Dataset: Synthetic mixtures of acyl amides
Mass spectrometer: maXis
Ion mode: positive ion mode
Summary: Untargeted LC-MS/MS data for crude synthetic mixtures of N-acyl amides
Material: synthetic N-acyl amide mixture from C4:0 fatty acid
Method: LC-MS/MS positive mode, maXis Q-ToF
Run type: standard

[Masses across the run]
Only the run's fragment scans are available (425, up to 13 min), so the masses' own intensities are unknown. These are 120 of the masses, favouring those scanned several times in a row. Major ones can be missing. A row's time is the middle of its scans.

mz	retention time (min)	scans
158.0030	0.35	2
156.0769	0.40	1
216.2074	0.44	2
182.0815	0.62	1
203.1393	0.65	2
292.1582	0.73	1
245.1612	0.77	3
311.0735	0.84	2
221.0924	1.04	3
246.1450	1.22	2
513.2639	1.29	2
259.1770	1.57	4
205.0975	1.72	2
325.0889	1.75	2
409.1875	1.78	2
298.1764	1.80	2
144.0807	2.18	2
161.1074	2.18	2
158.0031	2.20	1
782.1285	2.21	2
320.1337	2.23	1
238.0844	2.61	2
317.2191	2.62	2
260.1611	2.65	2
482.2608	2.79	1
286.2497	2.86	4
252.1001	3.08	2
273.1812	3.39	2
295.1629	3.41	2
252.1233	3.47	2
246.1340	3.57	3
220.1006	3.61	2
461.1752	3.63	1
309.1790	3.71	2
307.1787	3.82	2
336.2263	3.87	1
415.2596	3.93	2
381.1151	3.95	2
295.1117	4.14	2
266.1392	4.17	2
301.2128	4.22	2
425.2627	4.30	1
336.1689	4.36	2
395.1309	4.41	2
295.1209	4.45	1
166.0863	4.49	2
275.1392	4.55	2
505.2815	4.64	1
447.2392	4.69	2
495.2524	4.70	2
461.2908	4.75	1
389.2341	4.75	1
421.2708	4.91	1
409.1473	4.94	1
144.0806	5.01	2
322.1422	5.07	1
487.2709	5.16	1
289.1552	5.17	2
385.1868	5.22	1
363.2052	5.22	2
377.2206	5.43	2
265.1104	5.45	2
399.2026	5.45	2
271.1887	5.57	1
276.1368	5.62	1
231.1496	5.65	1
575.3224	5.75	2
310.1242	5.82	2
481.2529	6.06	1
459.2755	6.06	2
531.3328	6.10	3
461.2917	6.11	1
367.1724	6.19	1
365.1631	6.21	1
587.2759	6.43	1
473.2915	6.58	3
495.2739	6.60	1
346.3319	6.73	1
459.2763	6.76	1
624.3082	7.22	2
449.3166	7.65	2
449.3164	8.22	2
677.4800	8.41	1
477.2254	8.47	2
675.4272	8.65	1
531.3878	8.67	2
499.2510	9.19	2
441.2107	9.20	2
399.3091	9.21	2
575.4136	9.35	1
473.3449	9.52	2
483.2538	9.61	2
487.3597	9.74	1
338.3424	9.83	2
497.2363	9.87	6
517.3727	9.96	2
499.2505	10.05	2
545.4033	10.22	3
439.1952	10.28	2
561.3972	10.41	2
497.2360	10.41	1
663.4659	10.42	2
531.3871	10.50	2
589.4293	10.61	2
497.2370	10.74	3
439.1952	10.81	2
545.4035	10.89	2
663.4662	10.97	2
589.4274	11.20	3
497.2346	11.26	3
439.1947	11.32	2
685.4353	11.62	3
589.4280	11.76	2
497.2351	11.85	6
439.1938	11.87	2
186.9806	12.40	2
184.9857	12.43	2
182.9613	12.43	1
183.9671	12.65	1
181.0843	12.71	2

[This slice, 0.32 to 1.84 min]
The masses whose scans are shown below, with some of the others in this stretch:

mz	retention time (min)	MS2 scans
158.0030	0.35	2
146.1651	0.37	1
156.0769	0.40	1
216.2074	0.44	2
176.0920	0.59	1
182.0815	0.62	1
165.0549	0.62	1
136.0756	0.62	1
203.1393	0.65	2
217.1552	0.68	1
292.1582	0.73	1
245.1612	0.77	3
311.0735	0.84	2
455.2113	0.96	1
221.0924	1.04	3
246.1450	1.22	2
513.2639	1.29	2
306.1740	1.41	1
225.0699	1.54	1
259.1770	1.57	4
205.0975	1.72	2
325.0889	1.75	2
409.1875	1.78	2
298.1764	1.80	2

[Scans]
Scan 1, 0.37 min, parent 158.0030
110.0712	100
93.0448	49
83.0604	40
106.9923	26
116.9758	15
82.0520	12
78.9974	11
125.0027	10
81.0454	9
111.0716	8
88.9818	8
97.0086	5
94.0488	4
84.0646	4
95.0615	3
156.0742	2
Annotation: No formula scored well. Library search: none.

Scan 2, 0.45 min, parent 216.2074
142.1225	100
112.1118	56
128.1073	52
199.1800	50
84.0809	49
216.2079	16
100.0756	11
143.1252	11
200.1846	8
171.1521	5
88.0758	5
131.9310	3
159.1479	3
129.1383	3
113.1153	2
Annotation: Fragments: 142.1225 C8H16NO+, 128.1073 C7H14NO+, 112.1118 C7H14N+. Likely formula C11H25N3O ([M+H]+, ion C11H26N3O+). (p = 0.95).
Structure candidates for C11H25N3O [M+H]+, most likely first: CC(C)C(=O)NCCCCNCCCN (in silico) (0.08); CCCC(=O)NCCCCNCCCN (in silico) (0.04); other (0.88)

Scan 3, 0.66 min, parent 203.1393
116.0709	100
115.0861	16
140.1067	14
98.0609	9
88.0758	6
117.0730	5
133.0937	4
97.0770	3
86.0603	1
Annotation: Assigned product ions: 140.1067 C8H14NO+, 116.0709 C5H10NO2+, 115.0861 C5H11N2O+, 98.0609 C5H8NO+, 88.0758 C4H10NO+. Likely formula C9H18N2O3 ([M+H]+, ion C9H19N2O3+). (p = 0.98)

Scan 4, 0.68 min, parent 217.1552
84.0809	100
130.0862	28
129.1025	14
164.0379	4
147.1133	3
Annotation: Fragments: 130.0862 C6H12NO2+, 129.1025 C6H13N2O+, 84.0809 C5H10N+. Tentatively Lys-C4:0, CCCC(=O)NC(CCCCN)C(=O)O or a related isomer (C10H20N2O3, [M+H]+). (p = 0.53). Likely class: Carboxylic acids and derivatives.
Structure candidates for C10H20N2O3 [M+H]+, most likely first: Lys-C4:0, CCCC(=O)NC(CCCCN)C(=O)O (0.39); other (0.61)

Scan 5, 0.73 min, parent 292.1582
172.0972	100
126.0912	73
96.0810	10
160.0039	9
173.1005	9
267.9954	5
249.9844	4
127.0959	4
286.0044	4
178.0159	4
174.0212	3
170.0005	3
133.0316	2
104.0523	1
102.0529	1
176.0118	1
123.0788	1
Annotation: Tentative formulas, best first: C13H26NO4S+ 0.63. Top candidate: [M+H]+ of C13H25NO4S. Assuming C13H26NO4S+: fragment formulas: 172.0972 C8H14NO3+, 126.0912 C7H12NO+, 96.0810 C6H10N+. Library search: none.

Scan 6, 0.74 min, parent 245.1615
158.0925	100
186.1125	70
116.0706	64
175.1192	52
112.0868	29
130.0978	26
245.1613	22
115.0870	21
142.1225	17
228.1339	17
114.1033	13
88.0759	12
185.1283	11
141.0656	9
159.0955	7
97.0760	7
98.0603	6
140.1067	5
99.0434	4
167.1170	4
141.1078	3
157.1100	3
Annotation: Level 2: C4:0 N-Acyl Arginine | C10H20N4O3 | [M+H]+ | CCCC(=O)NC(CCCN=C(N)N)C(=O)O

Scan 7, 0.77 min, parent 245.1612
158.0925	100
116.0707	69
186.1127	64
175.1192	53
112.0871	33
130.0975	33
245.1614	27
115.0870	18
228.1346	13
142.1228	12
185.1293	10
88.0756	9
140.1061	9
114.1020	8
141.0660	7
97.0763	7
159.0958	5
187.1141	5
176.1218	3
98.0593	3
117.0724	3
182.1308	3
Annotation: Assigned ions: 186.1127 C9H16NO3+, 175.1192 C6H15N4O2+, 158.0925 C6H12N3O2+, 116.0707 C5H10NO2+. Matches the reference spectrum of C4:0 N-Acyl Arginine. Formula C10H20N4O3, ion [M+H]+, structure CCCC(=O)NC(CCCN=C(N)N)C(=O)O.

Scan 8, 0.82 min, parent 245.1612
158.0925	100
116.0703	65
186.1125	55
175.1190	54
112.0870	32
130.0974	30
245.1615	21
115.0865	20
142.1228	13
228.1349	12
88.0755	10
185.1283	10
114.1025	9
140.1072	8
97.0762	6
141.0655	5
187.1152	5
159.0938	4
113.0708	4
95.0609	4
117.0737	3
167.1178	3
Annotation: Peaks explained: 186.1125 C9H16NO3+, 158.0925 C6H12N3O2+, 116.0703 C5H10NO2+. [M+H]+, C10H20N4O3, CCCC(=O)NC(CCCN=C(N)N)C(=O)O, C4:0 N-Acyl Arginine [level 2]

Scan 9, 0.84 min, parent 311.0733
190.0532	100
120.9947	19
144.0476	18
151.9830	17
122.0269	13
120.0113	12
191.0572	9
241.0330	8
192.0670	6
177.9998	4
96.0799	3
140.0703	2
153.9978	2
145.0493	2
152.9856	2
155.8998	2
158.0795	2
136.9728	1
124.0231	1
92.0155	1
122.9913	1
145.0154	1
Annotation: Fragment formulas: 190.0532 C7H12NO3S+, 144.0476 C6H10NOS+, 120.9947 C3H5O3S+. Likely formula C10H18N2O5S2 ([M+H]+, ion C10H19N2O5S2+). (p = 1.00).
Structure candidates for C10H18N2O5S2 [M+H]+, most likely first: CCCC(=O)NC(CSSCC(N)C(=O)O)C(=O)O (0.40); CC(C)C(=O)NC(CSSCC(N)C(=O)O)C(=O)O (0.12); CCCC(=O)OC(=O)C(N)CSSCC(N)C(=O)O (0.04); other (0.44)

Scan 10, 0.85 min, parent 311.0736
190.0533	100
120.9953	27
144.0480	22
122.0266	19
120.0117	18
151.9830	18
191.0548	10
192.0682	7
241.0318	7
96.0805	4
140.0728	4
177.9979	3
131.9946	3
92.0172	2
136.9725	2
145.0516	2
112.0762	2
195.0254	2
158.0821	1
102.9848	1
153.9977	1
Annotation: Fragments: 192.0682 C7H14NO3S+, 190.0533 C7H12NO3S+, 151.9830 C3H6NO2S2+, 144.0480 C6H10NOS+, 122.0266 C3H8NO2S+, 120.0117 C3H6NO2S+. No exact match. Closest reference: a known compound, CC(NC(CSSCC(N)C(=O)O)C(=O)O)C(=O)O ([M+H]+ 313.0523), shifted by -1.9793 (+CH2 -O). 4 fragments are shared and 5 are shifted. That gives C10H18N2O5S2 ([M+H]+). The scaffold is a hypothesis.

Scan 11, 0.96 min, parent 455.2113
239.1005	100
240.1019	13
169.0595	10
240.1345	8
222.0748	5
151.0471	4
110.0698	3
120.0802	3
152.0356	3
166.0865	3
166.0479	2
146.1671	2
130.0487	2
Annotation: Assigned ions: 240.1345 C11H18N3O3+, 239.1005 C9H16N2NaO4+. Ion formula probably C18H32N4NaO8+. (p = 0.86) Likely class: Carboxylic acids and derivatives.

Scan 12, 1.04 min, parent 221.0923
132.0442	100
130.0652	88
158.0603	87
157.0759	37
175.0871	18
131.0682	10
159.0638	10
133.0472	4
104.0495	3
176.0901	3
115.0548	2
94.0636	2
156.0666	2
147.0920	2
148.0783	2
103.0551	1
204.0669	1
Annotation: Fragments: 158.0603 C10H8NO+, 157.0759 C10H9N2+, 132.0442 C8H6NO+, 130.0652 C9H8N+. Likely formula C11H12N2O3 ([M+H]+, ion C11H13N2O3+). (p = 0.99).
Structure candidates for C11H12N2O3 [M+H]+, most likely first: Oxindolylalanine, NC(CC1C(=O)Nc2ccccc21)C(=O)O (0.39); 2-amino-3-(3-hydroxyindol-3-yl)propanoic acid, NC(CC1(O)C=Nc2ccccc21)C(=O)O (0.05); 2-(3-amino-2-oxo-3,4-dihydro-1H-quinolin-4-yl)acetic acid, NC1C(=O)Nc2ccccc2C1CC(=O)O (0.04); NC1CC2(O)C(O)c3ccccc3N2C1=O (in silico) (0.03); other (0.49)

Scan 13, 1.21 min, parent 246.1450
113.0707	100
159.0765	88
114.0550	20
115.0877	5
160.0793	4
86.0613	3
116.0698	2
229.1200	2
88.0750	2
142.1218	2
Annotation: Peaks explained: 159.0765 C6H11N2O3+, 113.0707 C5H9N2O+. Likely formula C10H19N3O4 ([M+H]+, ion C10H20N3O4+). (p = 0.99)

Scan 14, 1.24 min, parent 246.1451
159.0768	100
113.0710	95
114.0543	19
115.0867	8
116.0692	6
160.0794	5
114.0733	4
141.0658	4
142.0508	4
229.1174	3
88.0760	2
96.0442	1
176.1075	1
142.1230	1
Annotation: Fragments: 159.0768 C6H11N2O3+, 115.0867 C5H11N2O+, 114.0543 C5H8NO2+, 113.0710 C5H9N2O+. Likely formula C10H19N3O4 ([M+H]+, ion C10H20N3O4+). (p = 0.99) Likely class: Carboxylic acids and derivatives.

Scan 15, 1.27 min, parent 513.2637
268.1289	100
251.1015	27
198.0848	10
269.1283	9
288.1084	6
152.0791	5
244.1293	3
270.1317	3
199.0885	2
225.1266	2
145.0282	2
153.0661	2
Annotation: Comes out with scan 13, and the two masses fit one molecule, C10H19N3O4, as [M+H]+ there and [2M+Na]+ here. The ion is then C20H38N6NaO8+.

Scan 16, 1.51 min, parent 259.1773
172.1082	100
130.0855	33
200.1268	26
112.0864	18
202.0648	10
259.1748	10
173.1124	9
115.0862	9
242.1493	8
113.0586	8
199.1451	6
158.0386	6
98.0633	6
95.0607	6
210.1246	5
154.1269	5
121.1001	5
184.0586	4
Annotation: Assigned product ions: 172.1082 C7H14N3O2+, 130.0855 C6H12NO2+. Likely formula C11H22N4O3 ([M+H]+, ion C11H23N4O3+). (p = 0.91).
Structure candidates for C11H22N4O3 [M+H]+, most likely first: CCCC(=O)NC(CCCN=C(N)N)C(=O)OC (0.39); other (0.61)

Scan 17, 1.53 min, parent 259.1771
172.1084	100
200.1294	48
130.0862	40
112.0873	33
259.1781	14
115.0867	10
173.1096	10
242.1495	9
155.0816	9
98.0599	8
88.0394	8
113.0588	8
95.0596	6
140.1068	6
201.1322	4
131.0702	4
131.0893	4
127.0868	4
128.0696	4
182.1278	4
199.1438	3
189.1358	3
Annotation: Fragment formulas: 172.1084 C7H14N3O2+, 130.0862 C6H12NO2+. Likely formula C11H22N4O3 ([M+H]+, ion C11H23N4O3+). (p = 0.91).
Structure candidates for C11H22N4O3 [M+H]+, most likely first: CCCC(=O)NC(CCCN=C(N)N)C(=O)OC (0.39); other (0.61)

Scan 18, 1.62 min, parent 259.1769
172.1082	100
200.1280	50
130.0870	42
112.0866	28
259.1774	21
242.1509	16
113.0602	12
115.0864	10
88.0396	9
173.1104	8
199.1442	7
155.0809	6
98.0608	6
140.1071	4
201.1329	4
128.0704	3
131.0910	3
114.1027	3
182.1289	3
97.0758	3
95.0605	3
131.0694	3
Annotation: Fragments: 200.1280 C10H18NO3+, 172.1082 C7H14N3O2+, 130.0870 C6H12NO2+, 112.0866 C5H10N3+. Likely formula C11H22N4O3 ([M+H]+, ion C11H23N4O3+). (p = 0.92).
Structure candidates for C11H22N4O3 [M+H]+, most likely first: CCCC(=O)NC(CCCN=C(N)N)C(=O)OC (0.39); other (0.61)

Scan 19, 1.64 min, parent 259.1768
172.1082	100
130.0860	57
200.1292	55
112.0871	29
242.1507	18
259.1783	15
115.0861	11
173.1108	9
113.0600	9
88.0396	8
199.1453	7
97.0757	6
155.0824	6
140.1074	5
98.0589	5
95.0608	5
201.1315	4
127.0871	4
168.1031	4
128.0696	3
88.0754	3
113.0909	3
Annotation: Peaks explained: 242.1507 C11H20N3O3+, 172.1082 C7H14N3O2+, 130.0860 C6H12NO2+, 115.0861 C5H11N2O+, 113.0600 C6H9O2+, 112.0871 C5H10N3+. Likely formula C11H22N4O3 ([M+H]+, ion C11H23N4O3+). (p = 0.92). Likely class: Carboxylic acids and derivatives.
Structure candidates for C11H22N4O3 [M+H]+, most likely first: CCCC(=O)NC(CCCN=C(N)N)C(=O)OC (0.39); other (0.61)

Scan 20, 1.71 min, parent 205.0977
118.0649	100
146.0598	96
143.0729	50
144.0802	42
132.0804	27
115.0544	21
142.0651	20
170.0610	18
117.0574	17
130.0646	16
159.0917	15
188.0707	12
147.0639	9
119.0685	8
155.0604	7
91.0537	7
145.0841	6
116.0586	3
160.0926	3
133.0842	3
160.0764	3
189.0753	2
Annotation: Fragment formulas: 146.0598 C9H8NO+, 144.0802 C10H10N+, 132.0804 C9H10N+, 118.0649 C8H8N+. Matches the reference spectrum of Tryptophan. Formula C11H12N2O2, ion [M+H]+, structure NC(Cc1c[nH]c2ccccc12)C(=O)O.

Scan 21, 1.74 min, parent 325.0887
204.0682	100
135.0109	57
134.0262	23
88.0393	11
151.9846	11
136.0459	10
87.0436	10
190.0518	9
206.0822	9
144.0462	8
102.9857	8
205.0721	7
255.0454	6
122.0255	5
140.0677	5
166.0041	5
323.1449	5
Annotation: Likely formula C11H20N2O5S2 ([M+H]+, ion C11H21N2O5S2+). (p = 0.84). Likely class: Carboxylic acids and derivatives. A better scan would help confirm this.
Structure candidates for C11H20N2O5S2 [M+H]+, most likely first: CCCCC(=O)NC(CSSCC(N)C(=O)O)C(=O)O (in silico) (0.18); other (0.82)

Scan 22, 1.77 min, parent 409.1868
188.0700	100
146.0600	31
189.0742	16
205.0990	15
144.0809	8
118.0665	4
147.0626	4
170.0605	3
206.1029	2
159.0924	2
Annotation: Assigned ions: 188.0700 C11H10NO2+, 146.0600 C9H8NO+, 144.0809 C10H10N+. Ion formula C22H25N4O4+; adduct and structure open. (p = 0.99) Likely class: Indoles and derivatives.

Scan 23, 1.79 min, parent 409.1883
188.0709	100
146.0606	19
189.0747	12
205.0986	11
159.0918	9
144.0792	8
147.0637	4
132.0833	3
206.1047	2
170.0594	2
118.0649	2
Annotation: Peaks explained: 188.0709 C11H10NO2+, 146.0606 C9H8NO+. Ion formula C22H25N4O4+; adduct and structure open. (p = 0.99)

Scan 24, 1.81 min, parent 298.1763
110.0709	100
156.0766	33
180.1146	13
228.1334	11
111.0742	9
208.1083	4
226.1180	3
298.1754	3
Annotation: Peaks explained: 228.1334 C10H18N3O3+, 156.0766 C6H10N3O2+, 110.0709 C5H8N3+. Ion formula probably C14H24N3O4+. (p = 0.62)

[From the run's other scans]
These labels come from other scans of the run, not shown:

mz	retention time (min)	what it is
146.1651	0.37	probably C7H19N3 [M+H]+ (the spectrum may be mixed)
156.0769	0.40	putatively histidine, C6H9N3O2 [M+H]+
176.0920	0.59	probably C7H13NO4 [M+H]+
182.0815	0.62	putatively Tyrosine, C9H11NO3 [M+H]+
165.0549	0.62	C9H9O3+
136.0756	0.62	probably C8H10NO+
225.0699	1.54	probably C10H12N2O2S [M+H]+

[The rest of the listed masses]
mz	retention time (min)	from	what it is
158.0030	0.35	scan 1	not assigned
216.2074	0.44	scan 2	probably C11H25N3O [M+H]+
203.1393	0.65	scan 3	probably C9H18N2O3 [M+H]+
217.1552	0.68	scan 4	tentatively Lys-C4:0 or an isomer, C10H20N2O3 [M+H]+
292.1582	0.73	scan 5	not assigned
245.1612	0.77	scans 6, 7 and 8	putatively C4:0 N-Acyl Arginine, C10H20N4O3 [M+H]+
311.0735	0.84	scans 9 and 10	probably C10H18N2O5S2 [M+H]+
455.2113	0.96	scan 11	tentatively C18H32N4NaO8+
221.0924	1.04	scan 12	probably C11H12N2O3 [M+H]+
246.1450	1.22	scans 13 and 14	probably C10H19N3O4 [M+H]+
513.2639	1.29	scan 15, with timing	probably [2M+Na]+ of the molecule that gives 246.1450 (C10H19N3O4)
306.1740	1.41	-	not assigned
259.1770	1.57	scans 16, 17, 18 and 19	probably C11H22N4O3 [M+H]+
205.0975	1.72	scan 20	putatively Tryptophan, C11H12N2O2 [M+H]+
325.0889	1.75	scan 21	probably C11H20N2O5S2 [M+H]+
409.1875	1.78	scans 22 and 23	C22H25N4O4+
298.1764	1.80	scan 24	tentatively C14H24N3O4+

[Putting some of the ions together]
- At 1.22 min, 2 masses probably come from one molecule, C10H19N3O4: 246.1450 [M+H]+ and 513.2639 [2M+Na]+.